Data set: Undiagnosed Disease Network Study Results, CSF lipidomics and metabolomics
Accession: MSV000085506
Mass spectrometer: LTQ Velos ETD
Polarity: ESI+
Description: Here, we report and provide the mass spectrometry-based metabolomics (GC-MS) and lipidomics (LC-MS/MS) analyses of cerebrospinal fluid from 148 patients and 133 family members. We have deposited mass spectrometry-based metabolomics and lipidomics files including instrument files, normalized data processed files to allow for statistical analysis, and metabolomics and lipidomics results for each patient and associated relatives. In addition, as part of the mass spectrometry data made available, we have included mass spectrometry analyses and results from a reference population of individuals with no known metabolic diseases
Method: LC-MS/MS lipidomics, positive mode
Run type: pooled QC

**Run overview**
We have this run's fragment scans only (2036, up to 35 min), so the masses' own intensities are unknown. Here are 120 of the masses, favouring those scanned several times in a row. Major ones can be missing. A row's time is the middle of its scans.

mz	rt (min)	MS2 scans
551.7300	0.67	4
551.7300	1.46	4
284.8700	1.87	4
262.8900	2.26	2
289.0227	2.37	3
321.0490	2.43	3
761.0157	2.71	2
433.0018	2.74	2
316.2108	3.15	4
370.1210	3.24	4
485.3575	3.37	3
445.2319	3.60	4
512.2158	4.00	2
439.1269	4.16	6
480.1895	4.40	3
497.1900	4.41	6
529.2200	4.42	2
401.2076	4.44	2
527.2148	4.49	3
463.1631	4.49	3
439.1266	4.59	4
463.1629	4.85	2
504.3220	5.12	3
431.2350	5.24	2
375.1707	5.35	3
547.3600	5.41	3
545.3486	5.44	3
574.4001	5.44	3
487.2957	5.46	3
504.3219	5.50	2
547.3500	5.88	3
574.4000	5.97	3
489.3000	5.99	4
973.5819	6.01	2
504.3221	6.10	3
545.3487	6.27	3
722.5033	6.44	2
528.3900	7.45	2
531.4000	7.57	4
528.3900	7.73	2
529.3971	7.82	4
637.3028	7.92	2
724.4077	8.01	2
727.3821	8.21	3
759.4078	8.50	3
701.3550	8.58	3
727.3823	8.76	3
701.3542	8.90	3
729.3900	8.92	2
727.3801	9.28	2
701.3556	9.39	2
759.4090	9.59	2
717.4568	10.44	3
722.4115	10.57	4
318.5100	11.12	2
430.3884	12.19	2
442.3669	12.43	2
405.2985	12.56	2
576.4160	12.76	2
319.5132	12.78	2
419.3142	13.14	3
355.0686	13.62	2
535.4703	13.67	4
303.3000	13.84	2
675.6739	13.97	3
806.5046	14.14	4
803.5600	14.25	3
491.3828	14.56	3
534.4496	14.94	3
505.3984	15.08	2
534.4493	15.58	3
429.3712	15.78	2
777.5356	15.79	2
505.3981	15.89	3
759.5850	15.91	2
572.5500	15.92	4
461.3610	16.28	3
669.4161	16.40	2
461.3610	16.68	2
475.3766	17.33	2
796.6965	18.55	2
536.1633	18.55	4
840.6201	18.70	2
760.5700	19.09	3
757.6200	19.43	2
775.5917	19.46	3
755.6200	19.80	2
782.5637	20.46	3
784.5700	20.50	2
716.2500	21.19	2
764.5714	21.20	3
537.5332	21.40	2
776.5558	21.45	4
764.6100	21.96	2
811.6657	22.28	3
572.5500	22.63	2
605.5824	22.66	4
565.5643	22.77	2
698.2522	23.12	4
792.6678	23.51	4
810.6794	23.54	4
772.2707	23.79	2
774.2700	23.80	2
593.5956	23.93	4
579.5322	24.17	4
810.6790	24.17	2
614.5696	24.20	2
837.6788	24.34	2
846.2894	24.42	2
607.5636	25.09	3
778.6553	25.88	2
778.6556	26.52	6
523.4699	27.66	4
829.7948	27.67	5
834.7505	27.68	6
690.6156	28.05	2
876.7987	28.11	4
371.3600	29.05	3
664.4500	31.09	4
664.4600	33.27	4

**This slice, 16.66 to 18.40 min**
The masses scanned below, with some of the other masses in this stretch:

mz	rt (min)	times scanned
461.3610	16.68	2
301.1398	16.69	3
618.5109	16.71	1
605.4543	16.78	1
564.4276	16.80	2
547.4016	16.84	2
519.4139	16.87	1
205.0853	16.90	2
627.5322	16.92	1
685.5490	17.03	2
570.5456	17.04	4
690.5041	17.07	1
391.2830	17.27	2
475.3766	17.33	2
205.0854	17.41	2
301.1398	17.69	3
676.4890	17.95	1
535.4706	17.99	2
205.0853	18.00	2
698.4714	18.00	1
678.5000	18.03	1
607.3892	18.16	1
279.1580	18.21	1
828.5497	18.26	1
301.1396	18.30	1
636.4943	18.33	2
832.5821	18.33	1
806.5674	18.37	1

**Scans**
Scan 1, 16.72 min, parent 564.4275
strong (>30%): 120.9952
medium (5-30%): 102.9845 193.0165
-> The ion is C30H62NO6S+. Confidence 0.92.
Peaks: 102.9845 C3H3O2S+ | 120.9952 C3H5O3S+ | 193.0165 C6H9O5S+

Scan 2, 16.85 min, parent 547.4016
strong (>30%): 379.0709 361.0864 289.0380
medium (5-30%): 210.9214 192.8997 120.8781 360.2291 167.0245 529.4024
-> Ion formula probably C30H59O6S+. This scan alone may not settle the call. Some main peaks are unassigned, so the spectrum may be mixed.

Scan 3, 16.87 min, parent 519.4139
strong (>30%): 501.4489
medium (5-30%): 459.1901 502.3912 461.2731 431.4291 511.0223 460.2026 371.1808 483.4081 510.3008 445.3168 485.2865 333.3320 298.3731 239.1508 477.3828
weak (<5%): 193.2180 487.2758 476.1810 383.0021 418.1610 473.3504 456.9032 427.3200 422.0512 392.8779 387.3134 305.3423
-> Ion formula probably C31H55N2O4+. This scan alone may not settle the call. Some main peaks are unassigned, so the spectrum may be mixed.

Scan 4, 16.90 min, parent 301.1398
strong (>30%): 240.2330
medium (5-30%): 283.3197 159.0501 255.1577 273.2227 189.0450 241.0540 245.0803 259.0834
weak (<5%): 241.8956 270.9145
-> The ion is C16H22NaO4+. Another ion of the same compound would help confirm this.

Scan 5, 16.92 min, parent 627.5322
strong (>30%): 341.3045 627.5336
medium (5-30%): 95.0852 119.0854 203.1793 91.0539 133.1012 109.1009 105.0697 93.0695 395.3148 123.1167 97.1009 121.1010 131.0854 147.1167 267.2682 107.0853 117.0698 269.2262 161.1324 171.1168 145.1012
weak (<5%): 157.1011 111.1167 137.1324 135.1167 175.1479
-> Ion formula probably C41H71O4+.
Peaks: 91.0539 C7H7+ | 93.0695 C7H9+ | 95.0852 C7H11+ | 97.1009 C7H13+ | 105.0697 C8H9+ | 107.0853 C8H11+ | 109.1009 C8H13+ | 111.1167 C8H15+ | 117.0698 C9H9+ | 119.0854 C9H11+ | 121.1010 C9H13+ | 123.1167 C9H15+ | 131.0854 C10H11+ | 133.1012 C10H13+ | 135.1167 C10H15+ | 137.1324 C10H17+ | 145.1012 C11H13+ | 147.1167 C11H15+ | 157.1011 C12H13+ | 161.1324 C12H17+ | 171.1168 C13H15+ | 175.1479 C13H19+ | 203.1793 C15H23+ | 267.2682 C18H35O+ | 269.2262 C20H29+ | 341.3045 C21H41O3+ | 395.3148 C24H43O4+ | 627.5336 precursor

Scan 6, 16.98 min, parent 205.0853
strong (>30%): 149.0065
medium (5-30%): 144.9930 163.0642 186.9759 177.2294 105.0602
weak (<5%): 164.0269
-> Ion formula probably C12H13O3+. This scan alone may not settle the call. Some main peaks are unassigned, so the spectrum may be mixed.

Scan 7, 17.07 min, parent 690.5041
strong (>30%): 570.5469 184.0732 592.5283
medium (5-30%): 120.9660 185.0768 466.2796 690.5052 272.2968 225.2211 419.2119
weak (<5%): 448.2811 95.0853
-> Fragments are those of a phosphatidylcholine. Mass fits PC 29:1, C37H72NO8P, as [M+H]+.
Peaks: 95.0853 C7H11+ | 184.0732 C5H15NO4P+ | 225.2211 C15H29O+ | 448.2811 C22H43NO6P+ | 592.5283 C37H70NO4+ | 690.5052 precursor

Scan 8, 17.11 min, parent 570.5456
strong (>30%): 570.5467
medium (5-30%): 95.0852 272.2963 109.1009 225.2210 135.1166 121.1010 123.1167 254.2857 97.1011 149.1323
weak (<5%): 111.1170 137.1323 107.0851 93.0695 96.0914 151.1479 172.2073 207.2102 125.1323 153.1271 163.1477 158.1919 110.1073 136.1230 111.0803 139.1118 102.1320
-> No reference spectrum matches. No formula scored well. Small ions: 163.1477 C12H19+, 153.1271 C10H17O+, 151.1479 C11H19+, 149.1323 C11H17+, 139.1118 C9H15O+, 137.1323 C10H17+, 135.1166 C10H15+, 125.1323 C9H17+, 123.1167 C9H15+, 121.1010 C9H13+, 111.1170 C8H15+, 111.0803 C7H11O+, 109.1009 C8H13+, 107.0851 C8H11+, 97.1011 C7H13+, 95.0852 C7H11+, 93.0695 C7H9+.

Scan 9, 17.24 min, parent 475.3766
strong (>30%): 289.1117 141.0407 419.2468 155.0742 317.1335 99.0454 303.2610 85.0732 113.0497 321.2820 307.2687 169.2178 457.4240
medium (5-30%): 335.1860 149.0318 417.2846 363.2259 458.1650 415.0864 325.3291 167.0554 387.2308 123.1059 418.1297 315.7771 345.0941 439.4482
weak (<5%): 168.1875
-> Ion formula probably C30H51O4+. This scan alone may not settle the call. Some main peaks are unassigned, so the spectrum may be mixed.

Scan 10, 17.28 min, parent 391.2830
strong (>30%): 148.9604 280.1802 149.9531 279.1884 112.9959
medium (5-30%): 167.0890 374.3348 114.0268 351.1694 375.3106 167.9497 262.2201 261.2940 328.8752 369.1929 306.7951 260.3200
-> Ion formula probably C24H39O4+. This scan alone may not settle the call. Some main peaks are unassigned, so the spectrum may be mixed.

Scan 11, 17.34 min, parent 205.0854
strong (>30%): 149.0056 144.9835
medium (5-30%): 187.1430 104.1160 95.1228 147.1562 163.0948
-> Ion formula probably C12H13O3+. This scan alone may not settle the call. Some main peaks are unassigned, so the spectrum may be mixed.

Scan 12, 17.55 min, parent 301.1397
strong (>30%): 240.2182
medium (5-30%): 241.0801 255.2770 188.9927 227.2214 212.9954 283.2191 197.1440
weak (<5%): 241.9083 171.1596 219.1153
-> Ion formula probably C16H22NaO4+. This scan alone may not settle the call.

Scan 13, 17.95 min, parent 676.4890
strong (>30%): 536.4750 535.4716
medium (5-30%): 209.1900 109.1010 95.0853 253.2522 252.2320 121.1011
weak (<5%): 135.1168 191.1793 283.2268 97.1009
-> Fragments are those of a phosphatidylethanolamine. Mass fits PE 31:1, C36H70NO8P, as [M+H]+. Only the total of carbons and double bonds is known.
Peaks: 95.0853 C7H11+ | 97.1009 C7H13+ | 109.1010 C8H13+ | 121.1011 C9H13+ | 135.1168 C10H15+ | 191.1793 C14H23+ | 209.1900 C14H25O+ | 252.2320 C16H30NO+ | 253.2522 C17H33O+ | 283.2268 C17H31O3+ | 535.4716 C34H63O4+

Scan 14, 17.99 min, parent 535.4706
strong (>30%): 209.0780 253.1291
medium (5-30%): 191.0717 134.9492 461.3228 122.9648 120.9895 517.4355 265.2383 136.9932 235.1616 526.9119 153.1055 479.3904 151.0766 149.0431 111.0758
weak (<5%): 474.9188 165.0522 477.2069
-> The ion is C34H63O4+. This scan alone may not settle the call. Some main peaks are unassigned, so the spectrum may be mixed.

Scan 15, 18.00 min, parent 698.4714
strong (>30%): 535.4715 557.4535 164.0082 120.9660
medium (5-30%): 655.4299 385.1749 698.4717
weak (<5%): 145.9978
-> Appears at about the same time as scan 13, and together they fit one molecule, C36H70NO8P, as [M+H]+ there and [M+Na]+ here. That would make the ion C36H70NNaO8P+.
Peaks: 145.9978 C2H6NNaO3P+ | 164.0082 C2H8NNaO4P+ | 385.1749 C17H31NaO6P+ | 535.4715 C34H63O4+ | 557.4535 C34H62NaO4+ | 655.4299 C34H65NaO8P+ | 698.4717 precursor

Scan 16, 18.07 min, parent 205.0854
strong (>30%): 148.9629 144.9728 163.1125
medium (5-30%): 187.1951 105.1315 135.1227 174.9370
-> The ion is C12H13O3+. This scan alone may not settle the call. Some main peaks are unassigned, so the spectrum may be mixed.

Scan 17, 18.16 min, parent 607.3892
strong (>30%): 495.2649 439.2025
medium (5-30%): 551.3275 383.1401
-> Likely formula C38H55O4P ([M+H]+, ion C38H56O4P+). Confidence 0.88.
Peaks: 383.1401 C22H24O4P+ | 439.2025 C26H32O4P+ | 495.2649 C30H40O4P+ | 551.3275 C34H48O4P+
Ranked candidates for C38H55O4P [M+H]+: CC(C)(C)c1ccc(OP(=O)(Oc2ccc(C(C)(C)C)cc2C(C)(C)C)Oc2ccc(C(C)(C)C)cc2C(C)(C)C)cc1 (in silico) 0.16 | (2-tert-butylphenyl) bis(2,4-ditert-butylphenyl) phosphate, CC(C)(C)c1ccc(OP(=O)(Oc2ccccc2C(C)(C)C)Oc2ccc(C(C)(C)C)cc2C(C)(C)C)c(C(C)(C)C)c1 0.04 | other 0.80

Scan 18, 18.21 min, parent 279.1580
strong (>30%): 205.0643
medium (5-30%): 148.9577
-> Ion formula probably C16H23O4+. Some main peaks are unassigned, so the spectrum may be mixed.

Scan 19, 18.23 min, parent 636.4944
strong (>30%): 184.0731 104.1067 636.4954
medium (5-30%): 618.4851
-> LPC 26:0, C34H70NO7P, [M+H]+ (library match).
Peaks: 104.1067 C5H14NO+ | 184.0731 C5H15NO4P+ | 636.4954 precursor

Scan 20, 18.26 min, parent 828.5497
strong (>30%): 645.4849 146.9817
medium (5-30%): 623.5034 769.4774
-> Likely formula C46H80NO8P ([M+Na]+, ion C46H80NNaO8P+). Confidence 0.98.
Peaks: 146.9817 C2H5NaO4P+ | 623.5034 C41H67O4+ | 769.4774 C43H71NaO8P+

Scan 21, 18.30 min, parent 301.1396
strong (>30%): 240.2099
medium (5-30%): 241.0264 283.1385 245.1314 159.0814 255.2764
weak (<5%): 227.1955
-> The ion is C16H22NaO4+. Another ion of the same compound would help confirm this.

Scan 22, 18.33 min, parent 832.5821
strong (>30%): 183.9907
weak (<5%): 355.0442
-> The ion is C48H83NO8P+. This scan alone may not settle the call. Confidence 0.92.
Peaks: 183.9907 C7H5O4P+•

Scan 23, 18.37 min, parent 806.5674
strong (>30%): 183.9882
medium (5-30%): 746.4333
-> Ion formula probably C46H81NO8P+. This scan alone may not settle the call.

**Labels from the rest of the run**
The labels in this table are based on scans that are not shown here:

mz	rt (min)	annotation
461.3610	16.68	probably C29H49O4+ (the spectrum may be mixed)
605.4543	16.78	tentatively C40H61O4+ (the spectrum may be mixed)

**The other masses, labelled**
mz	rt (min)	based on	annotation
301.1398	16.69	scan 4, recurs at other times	probably C16H22NaO4+ (perhaps background, or a peak's tail)
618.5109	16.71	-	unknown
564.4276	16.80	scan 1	C30H62NO6S+
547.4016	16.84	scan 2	tentatively C30H59O6S+ (the spectrum may be mixed)
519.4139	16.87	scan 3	tentatively C31H55N2O4+ (the spectrum may be mixed)
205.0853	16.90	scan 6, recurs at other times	tentatively C12H13O3+ (the spectrum may be mixed) (perhaps background, or a peak's tail)
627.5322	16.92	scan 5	tentatively C41H71O4+
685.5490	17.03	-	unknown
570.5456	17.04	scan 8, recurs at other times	unknown (perhaps background, or a peak's tail)
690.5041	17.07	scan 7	PC 29:1, C37H72NO8P [M+H]+
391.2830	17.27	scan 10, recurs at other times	tentatively C24H39O4+ (the spectrum may be mixed) (perhaps background, or a peak's tail)
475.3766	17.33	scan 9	tentatively C30H51O4+ (the spectrum may be mixed)
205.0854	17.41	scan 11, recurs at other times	tentatively C12H13O3+ (the spectrum may be mixed) (perhaps background, or a peak's tail)
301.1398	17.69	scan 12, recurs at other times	tentatively C16H22NaO4+ (perhaps background, or a peak's tail)
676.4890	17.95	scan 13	PE 31:1, C36H70NO8P [M+H]+
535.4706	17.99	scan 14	probably C34H63O4+ (the spectrum may be mixed)
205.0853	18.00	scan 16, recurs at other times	probably C12H13O3+ (the spectrum may be mixed) (perhaps background, or a peak's tail)
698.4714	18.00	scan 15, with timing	probably [M+Na]+ of the molecule that gives 676.4890 (PE 31:1)
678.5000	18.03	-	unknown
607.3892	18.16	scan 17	probably C38H55O4P [M+H]+
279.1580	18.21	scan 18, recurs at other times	tentatively C16H23O4+ (the spectrum may be mixed) (perhaps background, or a peak's tail)
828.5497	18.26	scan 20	probably C46H80NO8P [M+Na]+
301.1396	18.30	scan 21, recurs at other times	probably C16H22NaO4+ (perhaps background, or a peak's tail)
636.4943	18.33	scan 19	putatively LPC 26:0, C34H70NO7P [M+H]+
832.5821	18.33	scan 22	probably C48H83NO8P+
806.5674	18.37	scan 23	tentatively C46H81NO8P+

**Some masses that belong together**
- At 17.95 min, 2 masses probably come from one molecule, PE 31:1 (C36H70NO8P): 676.4890 [M+H]+ and 698.4714 [M+Na]+.